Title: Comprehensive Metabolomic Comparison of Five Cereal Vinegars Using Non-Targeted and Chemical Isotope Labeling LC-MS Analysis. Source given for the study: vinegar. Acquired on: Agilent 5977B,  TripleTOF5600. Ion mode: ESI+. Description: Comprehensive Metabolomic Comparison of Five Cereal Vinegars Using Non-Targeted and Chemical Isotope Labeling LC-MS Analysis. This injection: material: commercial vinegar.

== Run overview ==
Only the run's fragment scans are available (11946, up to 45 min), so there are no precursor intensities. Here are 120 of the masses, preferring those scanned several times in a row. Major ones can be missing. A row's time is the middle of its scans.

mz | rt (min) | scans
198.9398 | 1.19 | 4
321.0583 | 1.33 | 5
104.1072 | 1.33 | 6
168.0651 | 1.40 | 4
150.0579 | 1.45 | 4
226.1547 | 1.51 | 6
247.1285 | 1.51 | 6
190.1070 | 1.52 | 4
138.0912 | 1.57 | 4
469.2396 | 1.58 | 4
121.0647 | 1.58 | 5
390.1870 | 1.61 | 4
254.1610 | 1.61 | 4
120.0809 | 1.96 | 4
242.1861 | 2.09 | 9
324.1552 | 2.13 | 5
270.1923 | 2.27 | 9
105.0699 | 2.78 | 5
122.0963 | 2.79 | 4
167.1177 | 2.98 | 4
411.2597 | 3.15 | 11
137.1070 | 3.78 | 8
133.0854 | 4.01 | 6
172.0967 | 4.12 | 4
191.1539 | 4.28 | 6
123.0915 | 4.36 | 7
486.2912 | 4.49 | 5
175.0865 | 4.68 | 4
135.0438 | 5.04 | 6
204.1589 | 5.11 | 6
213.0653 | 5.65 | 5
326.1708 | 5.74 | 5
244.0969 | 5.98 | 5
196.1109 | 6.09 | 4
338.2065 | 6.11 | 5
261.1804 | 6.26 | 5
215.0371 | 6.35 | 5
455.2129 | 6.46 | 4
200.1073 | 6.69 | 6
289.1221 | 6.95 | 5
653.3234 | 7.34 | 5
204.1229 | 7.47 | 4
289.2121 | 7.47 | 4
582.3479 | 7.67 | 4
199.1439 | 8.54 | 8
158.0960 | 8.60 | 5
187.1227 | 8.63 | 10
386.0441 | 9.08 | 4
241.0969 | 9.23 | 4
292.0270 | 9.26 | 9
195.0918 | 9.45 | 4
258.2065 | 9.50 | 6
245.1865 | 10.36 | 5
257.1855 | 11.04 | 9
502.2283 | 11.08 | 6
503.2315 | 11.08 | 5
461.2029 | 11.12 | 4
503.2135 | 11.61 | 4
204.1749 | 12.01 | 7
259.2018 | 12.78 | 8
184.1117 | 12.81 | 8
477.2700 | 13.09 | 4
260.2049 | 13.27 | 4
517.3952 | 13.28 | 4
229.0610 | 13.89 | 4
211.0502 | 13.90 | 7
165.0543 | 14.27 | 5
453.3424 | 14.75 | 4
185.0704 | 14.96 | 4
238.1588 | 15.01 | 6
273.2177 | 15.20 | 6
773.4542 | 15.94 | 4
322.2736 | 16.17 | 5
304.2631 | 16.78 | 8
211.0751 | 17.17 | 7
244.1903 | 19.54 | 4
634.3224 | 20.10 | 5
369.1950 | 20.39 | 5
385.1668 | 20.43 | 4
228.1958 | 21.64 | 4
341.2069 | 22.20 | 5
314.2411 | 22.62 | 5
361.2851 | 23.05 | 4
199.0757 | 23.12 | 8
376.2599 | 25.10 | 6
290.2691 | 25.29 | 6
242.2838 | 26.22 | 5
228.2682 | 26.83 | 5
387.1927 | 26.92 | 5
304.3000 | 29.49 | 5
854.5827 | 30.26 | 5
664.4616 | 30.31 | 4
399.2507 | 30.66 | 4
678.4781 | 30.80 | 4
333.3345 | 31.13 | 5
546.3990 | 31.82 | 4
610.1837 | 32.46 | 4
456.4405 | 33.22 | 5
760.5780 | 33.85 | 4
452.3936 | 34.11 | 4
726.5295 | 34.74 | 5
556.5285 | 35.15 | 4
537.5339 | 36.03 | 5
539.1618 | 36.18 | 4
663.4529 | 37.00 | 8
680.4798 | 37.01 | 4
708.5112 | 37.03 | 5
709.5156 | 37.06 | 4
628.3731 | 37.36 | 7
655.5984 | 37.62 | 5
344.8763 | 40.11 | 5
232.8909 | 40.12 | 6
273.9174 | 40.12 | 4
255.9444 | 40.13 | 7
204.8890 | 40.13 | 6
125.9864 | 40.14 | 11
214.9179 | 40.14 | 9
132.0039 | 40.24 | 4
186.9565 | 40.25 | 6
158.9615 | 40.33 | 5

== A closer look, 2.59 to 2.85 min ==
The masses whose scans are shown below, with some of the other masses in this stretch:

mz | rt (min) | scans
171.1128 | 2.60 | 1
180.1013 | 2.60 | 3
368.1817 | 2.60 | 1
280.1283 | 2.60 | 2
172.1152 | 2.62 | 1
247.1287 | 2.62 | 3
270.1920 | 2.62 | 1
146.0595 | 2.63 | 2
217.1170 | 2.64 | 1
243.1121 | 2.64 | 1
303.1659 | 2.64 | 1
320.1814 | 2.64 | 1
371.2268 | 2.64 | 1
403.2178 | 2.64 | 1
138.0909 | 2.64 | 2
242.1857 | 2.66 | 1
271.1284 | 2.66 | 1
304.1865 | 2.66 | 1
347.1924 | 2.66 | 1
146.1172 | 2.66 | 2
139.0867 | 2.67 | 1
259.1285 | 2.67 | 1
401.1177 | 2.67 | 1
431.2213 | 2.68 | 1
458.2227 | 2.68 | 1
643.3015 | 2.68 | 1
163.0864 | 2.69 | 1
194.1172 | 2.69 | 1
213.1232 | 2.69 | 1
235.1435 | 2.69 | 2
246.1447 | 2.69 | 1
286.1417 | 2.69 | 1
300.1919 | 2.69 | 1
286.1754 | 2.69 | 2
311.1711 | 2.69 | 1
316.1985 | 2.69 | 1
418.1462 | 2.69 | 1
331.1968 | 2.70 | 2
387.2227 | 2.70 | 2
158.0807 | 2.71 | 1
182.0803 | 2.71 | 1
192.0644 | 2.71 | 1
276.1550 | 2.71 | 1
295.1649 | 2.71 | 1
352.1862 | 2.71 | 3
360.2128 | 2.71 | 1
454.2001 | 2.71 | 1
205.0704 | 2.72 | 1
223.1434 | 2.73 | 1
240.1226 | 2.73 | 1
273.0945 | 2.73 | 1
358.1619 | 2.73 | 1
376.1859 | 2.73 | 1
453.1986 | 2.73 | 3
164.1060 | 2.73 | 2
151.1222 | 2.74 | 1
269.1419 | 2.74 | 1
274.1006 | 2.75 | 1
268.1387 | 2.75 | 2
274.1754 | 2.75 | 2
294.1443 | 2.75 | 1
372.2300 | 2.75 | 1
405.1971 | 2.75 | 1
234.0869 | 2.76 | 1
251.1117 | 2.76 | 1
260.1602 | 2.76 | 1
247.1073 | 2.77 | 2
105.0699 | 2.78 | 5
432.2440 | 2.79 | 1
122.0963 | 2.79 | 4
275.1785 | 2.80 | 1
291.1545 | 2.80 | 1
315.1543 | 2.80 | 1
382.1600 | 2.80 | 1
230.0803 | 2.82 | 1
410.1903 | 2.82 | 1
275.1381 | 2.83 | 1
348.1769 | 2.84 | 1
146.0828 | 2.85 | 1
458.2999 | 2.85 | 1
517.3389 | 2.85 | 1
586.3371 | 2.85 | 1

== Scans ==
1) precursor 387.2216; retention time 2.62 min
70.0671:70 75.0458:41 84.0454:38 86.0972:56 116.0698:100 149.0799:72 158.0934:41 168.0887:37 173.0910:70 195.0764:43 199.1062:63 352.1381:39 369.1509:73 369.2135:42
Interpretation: C17H31N4O6+; most likely C17H30N4O6 as [M+H]+. No structure assigned. A better scan would help confirm this.
Peaks: m/z 84.0454 C4H6NO+; m/z 86.0972 C5H12N+; m/z 158.0934 C6H12N3O2+; m/z 168.0887 C8H12N2O2+•; m/z 195.0764 C9H11N2O3+; m/z 369.2135 C17H29N4O5+

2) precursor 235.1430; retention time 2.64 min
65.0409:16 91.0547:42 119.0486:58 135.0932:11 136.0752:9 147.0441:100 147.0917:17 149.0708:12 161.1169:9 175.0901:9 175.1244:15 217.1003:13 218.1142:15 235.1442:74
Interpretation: C13H19N2O2+; most likely C13H18N2O2 as [M+H]+. No structure assigned.
Peaks: m/z 91.0547 C7H7+; m/z 119.0486 C8H7O+; m/z 135.0932 C8H11N2+; m/z 136.0752 C8H10NO+; m/z 147.0441 C9H7O2+; m/z 147.0917 C9H11N2+; m/z 149.0708 C8H9N2O+; m/z 175.1244 C11H15N2+; m/z 235.1442 precursor
Chance of each structure for C13H18N2O2 [M+H]+: Coumaroyl putrescin, NCCCCNC(=O)C=Cc1ccc(O)cc1 0.43; N-(4-aminobutyl)-3-(3-hydroxyphenyl)prop-2-enamide, NCCCCNC(=O)C=Cc1cccc(O)c1 0.03; not listed 0.54

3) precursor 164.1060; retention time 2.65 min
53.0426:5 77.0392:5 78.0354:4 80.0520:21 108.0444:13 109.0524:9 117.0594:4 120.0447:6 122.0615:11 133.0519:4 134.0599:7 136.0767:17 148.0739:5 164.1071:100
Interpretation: C10H14NO+; most likely C10H13NO as [M+H]+. No structure assigned.
Peaks: m/z 77.0392 C6H5+; m/z 108.0444 C6H6NO+; m/z 109.0524 C6H7NO+•; m/z 120.0447 C7H6NO+; m/z 134.0599 C8H8NO+; m/z 136.0767 C8H10NO+; m/z 164.1071 precursor

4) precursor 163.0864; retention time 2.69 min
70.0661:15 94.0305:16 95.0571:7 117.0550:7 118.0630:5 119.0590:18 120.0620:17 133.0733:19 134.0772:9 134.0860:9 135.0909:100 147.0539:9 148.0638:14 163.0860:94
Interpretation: Tentative composition C9H11N2O+. The call may need more than this one scan.
Peaks: m/z 70.0661 C4H8N+; m/z 135.0909 C8H11N2+; m/z 148.0638 C8H8N2O+•; m/z 163.0860 precursor

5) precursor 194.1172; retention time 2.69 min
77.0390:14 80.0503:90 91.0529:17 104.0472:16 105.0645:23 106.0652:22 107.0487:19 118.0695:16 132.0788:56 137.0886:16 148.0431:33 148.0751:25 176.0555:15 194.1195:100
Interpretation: C11H16NO2+; most likely C11H15NO2 as [M+H]+. No structure assigned.

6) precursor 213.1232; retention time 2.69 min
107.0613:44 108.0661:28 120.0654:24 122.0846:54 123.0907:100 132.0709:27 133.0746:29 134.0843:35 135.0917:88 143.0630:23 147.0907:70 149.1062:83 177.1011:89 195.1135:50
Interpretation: Mass differences fit H2O to 195.1135. By mass alone: 135.0917 C8H11N2+, 120.0654 C4H10NO3+, 108.0661 C3H10NO3+.

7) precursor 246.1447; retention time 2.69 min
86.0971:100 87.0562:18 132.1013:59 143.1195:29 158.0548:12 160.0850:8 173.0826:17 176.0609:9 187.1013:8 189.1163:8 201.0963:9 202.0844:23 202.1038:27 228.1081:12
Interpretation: C10H20N3O4+; most likely C10H19N3O4 as [M+H]+. No structure assigned. Class: Carboxylic acids and derivatives.
Peaks: m/z 86.0971 C5H12N+; m/z 87.0562 C3H7N2O+; m/z 132.1013 C6H14NO2+
Chance of each structure for C10H19N3O4 [M+H]+: Gly-Gly-Leu, CC(C)CC(NC(=O)CNC(=O)CN)C(=O)O 0.29; Gly-Gly-Ile, CCC(C)C(NC(=O)CNC(=O)CN)C(=O)O 0.08; Gly-Leu-Gly, CC(C)CC(NC(=O)CN)C(=O)NCC(=O)O 0.07; not listed 0.56

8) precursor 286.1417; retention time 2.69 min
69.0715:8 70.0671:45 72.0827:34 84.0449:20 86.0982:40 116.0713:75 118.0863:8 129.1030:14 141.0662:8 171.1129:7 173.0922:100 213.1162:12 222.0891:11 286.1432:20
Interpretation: By mass alone: 173.0922 C7H13N2O3+, 129.1030 C6H13N2O+, 118.0863 C5H12NO2+, 116.0713 C5H10NO2+, 84.0449 C4H6NO+. Often a marker: 84.0449 (glutamate or glutamine fragment); isomers are possible.

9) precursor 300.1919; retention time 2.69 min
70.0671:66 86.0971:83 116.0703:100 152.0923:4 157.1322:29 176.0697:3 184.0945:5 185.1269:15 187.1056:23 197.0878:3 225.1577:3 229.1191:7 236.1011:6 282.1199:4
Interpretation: By mass alone: 116.0703 C5H10NO2+, 86.0971 C5H12N+. Often a marker: 86.0971 (leucine or isoleucine immonium); isomers are possible.

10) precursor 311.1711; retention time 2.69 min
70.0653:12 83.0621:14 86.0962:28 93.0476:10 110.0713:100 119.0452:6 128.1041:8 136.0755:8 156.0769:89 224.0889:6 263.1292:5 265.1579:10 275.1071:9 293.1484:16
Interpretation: C14H23N4O4+; most likely C14H22N4O4 as [M+H]+. No structure assigned. Class: Carboxylic acids and derivatives.
Peaks: m/z 70.0653 C4H8N+; m/z 86.0962 C5H12N+; m/z 110.0713 C5H8N3+; m/z 119.0452 C3H7N2O3+; m/z 136.0755 C8H10NO+; m/z 156.0769 C6H10N3O2+

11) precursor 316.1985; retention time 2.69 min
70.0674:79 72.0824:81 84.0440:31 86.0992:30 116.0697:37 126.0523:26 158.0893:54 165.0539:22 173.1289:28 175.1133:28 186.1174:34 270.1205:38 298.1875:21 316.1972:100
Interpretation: By mass alone: 84.0440 C4H6NO+. Often a marker: 84.0440 (glutamate or glutamine fragment); isomers are possible.

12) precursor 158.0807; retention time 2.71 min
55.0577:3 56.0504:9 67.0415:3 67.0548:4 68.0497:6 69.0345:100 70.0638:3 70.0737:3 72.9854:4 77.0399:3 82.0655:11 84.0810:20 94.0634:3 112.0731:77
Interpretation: Ion formula C7H12NO3+; adduct and structure open.
Peaks: m/z 56.0504 C3H6N+; m/z 67.0548 C5H7+; m/z 68.0497 C4H6N+; m/z 69.0345 C4H5O+; m/z 82.0655 C5H8N+; m/z 84.0810 C5H10N+
Chance of each structure for C7H13NO4 [M+H-H2O]+: 2-aminoheptanedioic acid, NC(CCCCC(=O)O)C(=O)O 0.23; not listed 0.77

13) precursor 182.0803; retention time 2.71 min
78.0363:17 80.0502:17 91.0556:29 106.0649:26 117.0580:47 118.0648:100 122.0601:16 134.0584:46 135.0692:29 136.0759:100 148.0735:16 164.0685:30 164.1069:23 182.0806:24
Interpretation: Ion formula C9H12NO3+; adduct and structure open.
Peaks: m/z 80.0502 C5H6N+; m/z 91.0556 C7H7+; m/z 106.0649 C7H8N+; m/z 117.0580 C8H7N+•; m/z 118.0648 C8H8N+; m/z 122.0601 C7H8NO+; m/z 135.0692 C8H9NO+•; m/z 136.0759 C8H10NO+; m/z 182.0806 precursor

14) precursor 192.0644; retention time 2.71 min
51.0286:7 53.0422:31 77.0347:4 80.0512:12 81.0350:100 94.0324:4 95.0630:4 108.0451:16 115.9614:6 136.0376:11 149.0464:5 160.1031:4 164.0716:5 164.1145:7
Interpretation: Tentative composition C10H10NO3+. The call may need more than this one scan.

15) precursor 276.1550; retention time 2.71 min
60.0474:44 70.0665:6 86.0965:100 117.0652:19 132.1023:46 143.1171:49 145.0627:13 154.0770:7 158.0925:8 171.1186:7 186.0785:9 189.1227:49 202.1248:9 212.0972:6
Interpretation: C11H22N3O5+; most likely C11H21N3O5 as [M+H]+. No structure assigned. Class: Carboxylic acids and derivatives.
Peaks: m/z 70.0665 C4H8N+; m/z 86.0965 C5H12N+; m/z 117.0652 C4H9N2O2+; m/z 132.1023 C6H14NO2+; m/z 145.0627 C8H7N3+•; m/z 158.0925 C6H12N3O2+; m/z 189.1227 C8H17N2O3+
Chance of each structure for C11H21N3O5 [M+H]+: Ser-Gly-Leu, CC(C)CC(NC(=O)CNC(=O)C(N)CO)C(=O)O 0.45; Ser-Gly-Ile, CCC(C)C(NC(=O)CNC(=O)C(N)CO)C(=O)O 0.05; not listed 0.50

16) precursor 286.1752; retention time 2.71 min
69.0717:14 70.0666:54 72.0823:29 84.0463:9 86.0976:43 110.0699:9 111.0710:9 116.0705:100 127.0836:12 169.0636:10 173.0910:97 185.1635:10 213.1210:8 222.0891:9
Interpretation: Tentative composition C13H24N3O4+. This ion alone may not settle the call.

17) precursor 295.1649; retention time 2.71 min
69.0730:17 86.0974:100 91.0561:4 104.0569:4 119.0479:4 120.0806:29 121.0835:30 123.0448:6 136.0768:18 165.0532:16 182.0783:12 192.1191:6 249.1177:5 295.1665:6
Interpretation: [M+H]+ of C15H22N2O4; a weak lead is Ile-Tyr, CCC(C)C(N)C(=O)NC(Cc1ccc(O)cc1)C(=O)O or something close to it.
Peaks: m/z 86.0974 C5H12N+; m/z 120.0806 C8H10N+; m/z 123.0448 C7H7O2+; m/z 136.0768 C8H10NO+; m/z 295.1665 precursor

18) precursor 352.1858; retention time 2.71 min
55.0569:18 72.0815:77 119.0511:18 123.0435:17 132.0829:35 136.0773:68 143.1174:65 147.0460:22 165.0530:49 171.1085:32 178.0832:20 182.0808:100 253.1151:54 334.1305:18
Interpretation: C17H26N3O5+; most likely C17H25N3O5 as [M+H]+. No structure assigned. A better scan would help confirm this.
Peaks: m/z 72.0815 C4H10N+; m/z 123.0435 C7H7O2+; m/z 143.1174 C7H15N2O+; m/z 165.0530 C7H7N3O2+•; m/z 178.0832 C5H12N3O4+; m/z 182.0808 C9H12NO3+
Chance of each structure for C17H25N3O5 [M+H]+: Val-Ala-Tyr, CC(NC(=O)C(N)C(C)C)C(=O)NC(Cc1ccc(O)cc1)C(=O)O 0.13; not listed 0.87

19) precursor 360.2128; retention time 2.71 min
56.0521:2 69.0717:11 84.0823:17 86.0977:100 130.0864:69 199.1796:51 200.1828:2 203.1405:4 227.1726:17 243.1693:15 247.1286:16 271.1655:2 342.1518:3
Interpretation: C16H30N3O6+; most likely C16H29N3O6 as [M+H]+. No structure assigned.
Peaks: m/z 86.0977 C5H12N+; m/z 130.0864 C6H12NO2+; m/z 199.1796 C11H23N2O+; m/z 203.1405 C9H19N2O3+; m/z 243.1693 C12H23N2O3+; m/z 247.1286 C10H19N2O5+
Chance of each structure for C16H29N3O6 [M+H]+: Ile-Ile-Asp, CCC(C)C(N)C(=O)NC(C(=O)NC(CC(=O)O)C(=O)O)C(C)CC 0.11; Ile-Leu-Asp, CCC(C)C(N)C(=O)NC(CC(C)C)C(=O)NC(CC(=O)O)C(=O)O 0.09; Leu-Ile-Asp, CCC(C)C(NC(=O)C(N)CC(C)C)C(=O)NC(CC(=O)O)C(=O)O 0.08; Leu-Leu-Asp, CC(C)CC(N)C(=O)NC(CC(C)C)C(=O)NC(CC(=O)O)C(=O)O 0.06; not listed 0.66

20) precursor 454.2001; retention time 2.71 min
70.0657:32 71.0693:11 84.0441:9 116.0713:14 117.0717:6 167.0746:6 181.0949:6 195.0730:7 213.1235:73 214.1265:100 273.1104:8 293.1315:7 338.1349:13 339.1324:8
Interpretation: C20H29N4O8+; most likely C20H28N4O8 as [M+H]+. No structure assigned. What was isolated is the M+1 isotope of that ion.

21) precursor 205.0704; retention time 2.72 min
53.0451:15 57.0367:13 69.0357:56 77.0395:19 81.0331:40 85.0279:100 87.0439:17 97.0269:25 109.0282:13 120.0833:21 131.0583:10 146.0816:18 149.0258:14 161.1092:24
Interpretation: Ion formula C8H13O6+; adduct and structure open. A better scan would help confirm this.
Peaks: m/z 77.0395 C6H5+; m/z 81.0331 C5H5O+; m/z 85.0279 C4H5O2+; m/z 87.0439 C4H7O2+; m/z 109.0282 C6H5O2+

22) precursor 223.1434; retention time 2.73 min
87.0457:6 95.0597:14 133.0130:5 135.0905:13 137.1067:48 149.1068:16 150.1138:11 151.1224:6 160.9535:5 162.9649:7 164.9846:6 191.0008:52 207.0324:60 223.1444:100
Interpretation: Tentative composition C12H19N2O2+.

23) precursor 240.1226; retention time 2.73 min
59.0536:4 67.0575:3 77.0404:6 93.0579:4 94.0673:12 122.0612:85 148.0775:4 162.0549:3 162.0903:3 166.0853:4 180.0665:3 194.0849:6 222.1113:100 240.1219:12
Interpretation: Tentative composition C12H18NO4+. A better scan would help confirm this.

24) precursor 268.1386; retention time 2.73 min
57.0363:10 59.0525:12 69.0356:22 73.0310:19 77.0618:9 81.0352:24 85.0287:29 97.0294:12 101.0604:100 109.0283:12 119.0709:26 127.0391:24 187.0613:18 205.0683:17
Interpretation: C10H22NO7+; most likely C10H18O7 as [M+NH4]+. No structure assigned.
Peaks: m/z 85.0287 C4H5O2+; m/z 97.0294 C5H5O2+; m/z 101.0604 C5H9O2+; m/z 109.0283 C6H5O2+; m/z 119.0709 C5H11O3+; m/z 127.0391 C6H7O3+; m/z 187.0613 C8H11O5+

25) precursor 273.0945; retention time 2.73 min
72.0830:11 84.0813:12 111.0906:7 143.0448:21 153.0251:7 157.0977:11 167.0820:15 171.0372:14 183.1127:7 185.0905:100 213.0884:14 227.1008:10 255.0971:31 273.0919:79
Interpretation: Appears at about the same time as scan 24, and the two masses fit one molecule, C10H18O7, as [M+NH4]+ there and [M+Na]+ here. Without that clue: By mass alone: 143.0448 C5H7N2O3+, 84.0813 C5H10N+.

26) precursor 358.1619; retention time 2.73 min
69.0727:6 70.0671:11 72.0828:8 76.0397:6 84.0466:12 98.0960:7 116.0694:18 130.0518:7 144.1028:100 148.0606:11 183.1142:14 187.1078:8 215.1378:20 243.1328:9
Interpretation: Tentative composition C15H24N3O7+. The call may need more than this one scan.
Peaks: m/z 76.0397 C2H6NO2+; m/z 98.0960 C6H12N+; m/z 144.1028 C7H14NO2+; m/z 148.0606 C5H10NO4+; m/z 183.1142 C9H15N2O2+; m/z 187.1078 C8H15N2O3+; m/z 243.1328 C11H19N2O4+

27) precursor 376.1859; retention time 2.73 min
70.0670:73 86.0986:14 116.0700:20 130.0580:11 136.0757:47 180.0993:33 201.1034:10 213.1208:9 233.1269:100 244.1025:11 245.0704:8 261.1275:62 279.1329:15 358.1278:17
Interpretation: C19H26N3O5+; most likely C19H25N3O5 as [M+H]+. No structure assigned.
Peaks: m/z 116.0700 C5H10NO2+; m/z 136.0757 C8H10NO+; m/z 180.0993 C5H14N3O4+; m/z 201.1034 C12H13N2O+; m/z 245.0704 C16H9N2O+; m/z 261.1275 C17H15N3+•; m/z 279.1329 C14H19N2O4+
Chance of each structure for C19H25N3O5 [M+H]+: Tyr-Pro-Pro, NC(Cc1ccc(O)cc1)C(=O)N1CCCC1C(=O)N1CCCC1C(=O)O 0.19; Pro-Tyr-Pro, O=C(NC(Cc1ccc(O)cc1)C(=O)N1CCCC1C(=O)O)C1CCCN1 0.15; O=C(NC(Cc1cccc(O)c1)C(=O)N1CCCC1C(=O)O)C1CCCN1 (in silico) 0.03; O=C(NC(Cc1ccccc1O)C(=O)N1CCCC1C(=O)O)C1CCCN1 (in silico) 0.03; not listed 0.60

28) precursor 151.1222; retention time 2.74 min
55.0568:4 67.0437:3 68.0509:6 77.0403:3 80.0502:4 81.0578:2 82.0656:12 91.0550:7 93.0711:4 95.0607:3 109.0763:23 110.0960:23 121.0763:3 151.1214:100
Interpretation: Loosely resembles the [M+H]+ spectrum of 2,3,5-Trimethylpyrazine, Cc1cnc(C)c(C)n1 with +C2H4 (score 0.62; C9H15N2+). Formula candidates: C9H15N2+ 0.78. The first would be C9H14N2 as [M+H]+. Under C9H15N2+: assigned product ions: 121.0763 C7H9N2+, 110.0960 C7H12N+, 109.0763 C6H9N2+, 95.0607 C5H7N2+, 93.0711 C7H9+, 91.0550 C7H7+, 82.0656 C5H8N+, 80.0502 C5H6N+. Mass differences fit C3H6 to 109.0763, C4H8 to 95.0607.

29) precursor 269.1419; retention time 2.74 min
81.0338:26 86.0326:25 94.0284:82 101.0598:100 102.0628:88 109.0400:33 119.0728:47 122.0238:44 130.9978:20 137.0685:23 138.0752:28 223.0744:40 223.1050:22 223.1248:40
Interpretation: Unknown.

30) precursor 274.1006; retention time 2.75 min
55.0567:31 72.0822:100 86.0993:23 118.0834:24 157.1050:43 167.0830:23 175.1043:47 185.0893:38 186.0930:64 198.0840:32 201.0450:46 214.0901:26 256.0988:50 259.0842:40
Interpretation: No confident match or formula.

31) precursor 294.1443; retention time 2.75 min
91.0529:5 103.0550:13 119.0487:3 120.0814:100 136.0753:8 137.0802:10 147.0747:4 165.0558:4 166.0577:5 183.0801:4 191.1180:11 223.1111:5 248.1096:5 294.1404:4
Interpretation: [M+H]+ of C14H19N3O4; probably Phe-Ala-Gly, CC(NC(=O)C(N)Cc1ccccc1)C(=O)NCC(=O)O or a near isomer.
Peaks: m/z 103.0550 C8H7+; m/z 120.0814 C8H10N+; m/z 136.0753 C8H10NO+; m/z 137.0802 C5H13O4+; m/z 165.0558 C9H9O3+; m/z 191.1180 C11H15N2O+

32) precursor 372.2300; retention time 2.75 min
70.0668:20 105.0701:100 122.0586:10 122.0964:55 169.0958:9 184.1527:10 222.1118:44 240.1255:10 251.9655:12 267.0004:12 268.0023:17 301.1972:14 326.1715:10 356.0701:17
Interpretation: By mass alone: 122.0964 C8H12N+, 105.0701 C8H9+.

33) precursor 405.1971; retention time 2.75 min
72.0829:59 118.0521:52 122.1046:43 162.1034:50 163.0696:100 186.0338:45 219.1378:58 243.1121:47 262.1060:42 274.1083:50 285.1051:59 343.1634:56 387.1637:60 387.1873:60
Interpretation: Mass differences fit H2O to 387.1873.

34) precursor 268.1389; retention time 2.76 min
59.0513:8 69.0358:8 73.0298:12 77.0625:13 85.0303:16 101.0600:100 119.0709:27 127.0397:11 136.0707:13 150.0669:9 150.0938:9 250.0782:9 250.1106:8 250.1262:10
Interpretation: C10H22NO7+; most likely C10H18O7 as [M+NH4]+. No structure assigned.
Peaks: m/z 101.0600 C5H9O2+; m/z 119.0709 C5H11O3+; m/z 127.0397 C6H7O3+

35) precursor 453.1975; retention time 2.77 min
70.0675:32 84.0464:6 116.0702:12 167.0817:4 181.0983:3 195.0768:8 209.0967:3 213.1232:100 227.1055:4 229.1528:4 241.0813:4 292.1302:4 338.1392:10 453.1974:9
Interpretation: Ion formula C20H29N4O8+; adduct and structure open. Class: Polypeptides.
Peaks: m/z 116.0702 C5H10NO2+; m/z 195.0768 C9H11N2O3+; m/z 213.1232 C10H17N2O3+; m/z 453.1974 precursor
Chance of each structure for C20H30N4O9 [M+H-H2O]+: NC(CCC(=O)O)C(=O)NC(CCC(=O)O)C(=O)N1CCCC1C(=O)N1CCCC1C(=O)O (in silico) 0.21; not listed 0.79

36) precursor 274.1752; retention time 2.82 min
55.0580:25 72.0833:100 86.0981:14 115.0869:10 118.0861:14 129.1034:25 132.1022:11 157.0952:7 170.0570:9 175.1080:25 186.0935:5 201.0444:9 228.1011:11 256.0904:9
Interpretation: Ion formula C12H24N3O4+; adduct and structure open. A better scan would help confirm this. Some main peaks are unassigned, so the spectrum may be mixed.

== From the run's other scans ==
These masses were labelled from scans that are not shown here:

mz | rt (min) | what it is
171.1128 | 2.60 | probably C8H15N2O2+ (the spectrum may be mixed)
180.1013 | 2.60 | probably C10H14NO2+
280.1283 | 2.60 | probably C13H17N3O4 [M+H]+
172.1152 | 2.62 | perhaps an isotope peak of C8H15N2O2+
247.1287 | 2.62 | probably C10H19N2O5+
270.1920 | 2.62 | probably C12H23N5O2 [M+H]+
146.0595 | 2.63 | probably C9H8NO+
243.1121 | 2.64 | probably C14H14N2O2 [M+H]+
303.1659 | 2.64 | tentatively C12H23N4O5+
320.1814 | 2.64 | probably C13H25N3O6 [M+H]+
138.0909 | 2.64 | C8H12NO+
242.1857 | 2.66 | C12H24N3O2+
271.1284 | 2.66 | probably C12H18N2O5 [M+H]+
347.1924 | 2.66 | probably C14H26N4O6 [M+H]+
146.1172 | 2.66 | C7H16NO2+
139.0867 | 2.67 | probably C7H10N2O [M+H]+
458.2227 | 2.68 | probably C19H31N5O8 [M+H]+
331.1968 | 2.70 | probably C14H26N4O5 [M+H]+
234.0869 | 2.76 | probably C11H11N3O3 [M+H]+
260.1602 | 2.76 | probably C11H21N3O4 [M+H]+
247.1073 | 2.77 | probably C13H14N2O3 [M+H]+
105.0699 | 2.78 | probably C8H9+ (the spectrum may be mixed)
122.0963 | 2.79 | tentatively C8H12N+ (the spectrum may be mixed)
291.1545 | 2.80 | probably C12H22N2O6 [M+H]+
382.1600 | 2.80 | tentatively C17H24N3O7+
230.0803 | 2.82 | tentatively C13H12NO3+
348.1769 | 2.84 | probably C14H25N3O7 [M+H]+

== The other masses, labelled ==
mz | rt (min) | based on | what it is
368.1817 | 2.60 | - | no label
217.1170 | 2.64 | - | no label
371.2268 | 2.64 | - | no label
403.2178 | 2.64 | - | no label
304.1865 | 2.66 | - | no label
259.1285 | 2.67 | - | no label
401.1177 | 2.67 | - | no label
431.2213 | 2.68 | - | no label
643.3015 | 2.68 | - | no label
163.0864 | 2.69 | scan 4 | tentatively C9H11N2O+
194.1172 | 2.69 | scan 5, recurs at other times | probably C11H15NO2 [M+H]+ (perhaps background, or a peak's tail)
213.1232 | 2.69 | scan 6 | no label
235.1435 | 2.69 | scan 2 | probably C13H18N2O2 [M+H]+
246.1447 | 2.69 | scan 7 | probably C10H19N3O4 [M+H]+
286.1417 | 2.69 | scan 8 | no label
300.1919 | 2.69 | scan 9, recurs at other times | no label (perhaps background, or a peak's tail)
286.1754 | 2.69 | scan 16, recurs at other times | tentatively C13H24N3O4+ (perhaps background, or a peak's tail)
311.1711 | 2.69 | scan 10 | probably C14H22N4O4 [M+H]+
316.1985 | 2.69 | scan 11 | no label
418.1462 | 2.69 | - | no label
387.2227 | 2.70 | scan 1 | probably C17H30N4O6 [M+H]+
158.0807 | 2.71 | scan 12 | C7H12NO3+
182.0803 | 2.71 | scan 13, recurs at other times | C9H12NO3+ (perhaps background, or a peak's tail)
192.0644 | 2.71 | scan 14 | tentatively C10H10NO3+
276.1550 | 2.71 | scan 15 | probably C11H21N3O5 [M+H]+
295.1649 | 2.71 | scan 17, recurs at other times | tentatively Ile-Tyr or an isomer, C15H22N2O4 [M+H]+ (perhaps background, or a peak's tail)
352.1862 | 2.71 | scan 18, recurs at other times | probably C17H25N3O5 [M+H]+ (perhaps background, or a peak's tail)
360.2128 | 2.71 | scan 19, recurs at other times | probably C16H29N3O6 [M+H]+ (perhaps background, or a peak's tail)
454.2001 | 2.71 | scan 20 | perhaps an isotope peak of C20H29N4O8+
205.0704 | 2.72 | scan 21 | probably C8H13O6+
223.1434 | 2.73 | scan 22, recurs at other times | tentatively C12H19N2O2+ (perhaps background, or a peak's tail)
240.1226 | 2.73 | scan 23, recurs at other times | tentatively C12H18NO4+ (perhaps background, or a peak's tail)
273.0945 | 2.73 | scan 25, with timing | probably [M+Na]+ of the molecule that gives 268.1387 (C10H18O7)
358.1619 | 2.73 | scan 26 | tentatively C15H24N3O7+
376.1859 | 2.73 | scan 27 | probably C19H25N3O5 [M+H]+
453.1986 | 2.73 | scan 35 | C20H29N4O8+
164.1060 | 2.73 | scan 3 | probably C10H13NO [M+H]+
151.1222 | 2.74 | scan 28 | no label
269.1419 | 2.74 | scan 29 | no label
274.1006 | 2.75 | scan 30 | no label
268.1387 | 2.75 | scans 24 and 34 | probably C10H18O7 [M+NH4]+
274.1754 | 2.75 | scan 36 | probably C12H24N3O4+ (the spectrum may be mixed)
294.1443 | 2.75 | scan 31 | likely Phe-Ala-Gly or an isomer, C14H19N3O4 [M+H]+
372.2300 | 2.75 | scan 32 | no label
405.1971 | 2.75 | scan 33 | no label
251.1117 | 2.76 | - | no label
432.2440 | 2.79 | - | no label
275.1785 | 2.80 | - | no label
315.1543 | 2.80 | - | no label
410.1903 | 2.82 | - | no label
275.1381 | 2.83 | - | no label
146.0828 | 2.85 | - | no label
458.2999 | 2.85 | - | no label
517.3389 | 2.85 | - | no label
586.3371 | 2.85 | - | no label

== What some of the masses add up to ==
- At 2.75 min, 2 masses probably come from one molecule, C10H18O7: 268.1387 [M+NH4]+ and 273.0945 [M+Na]+.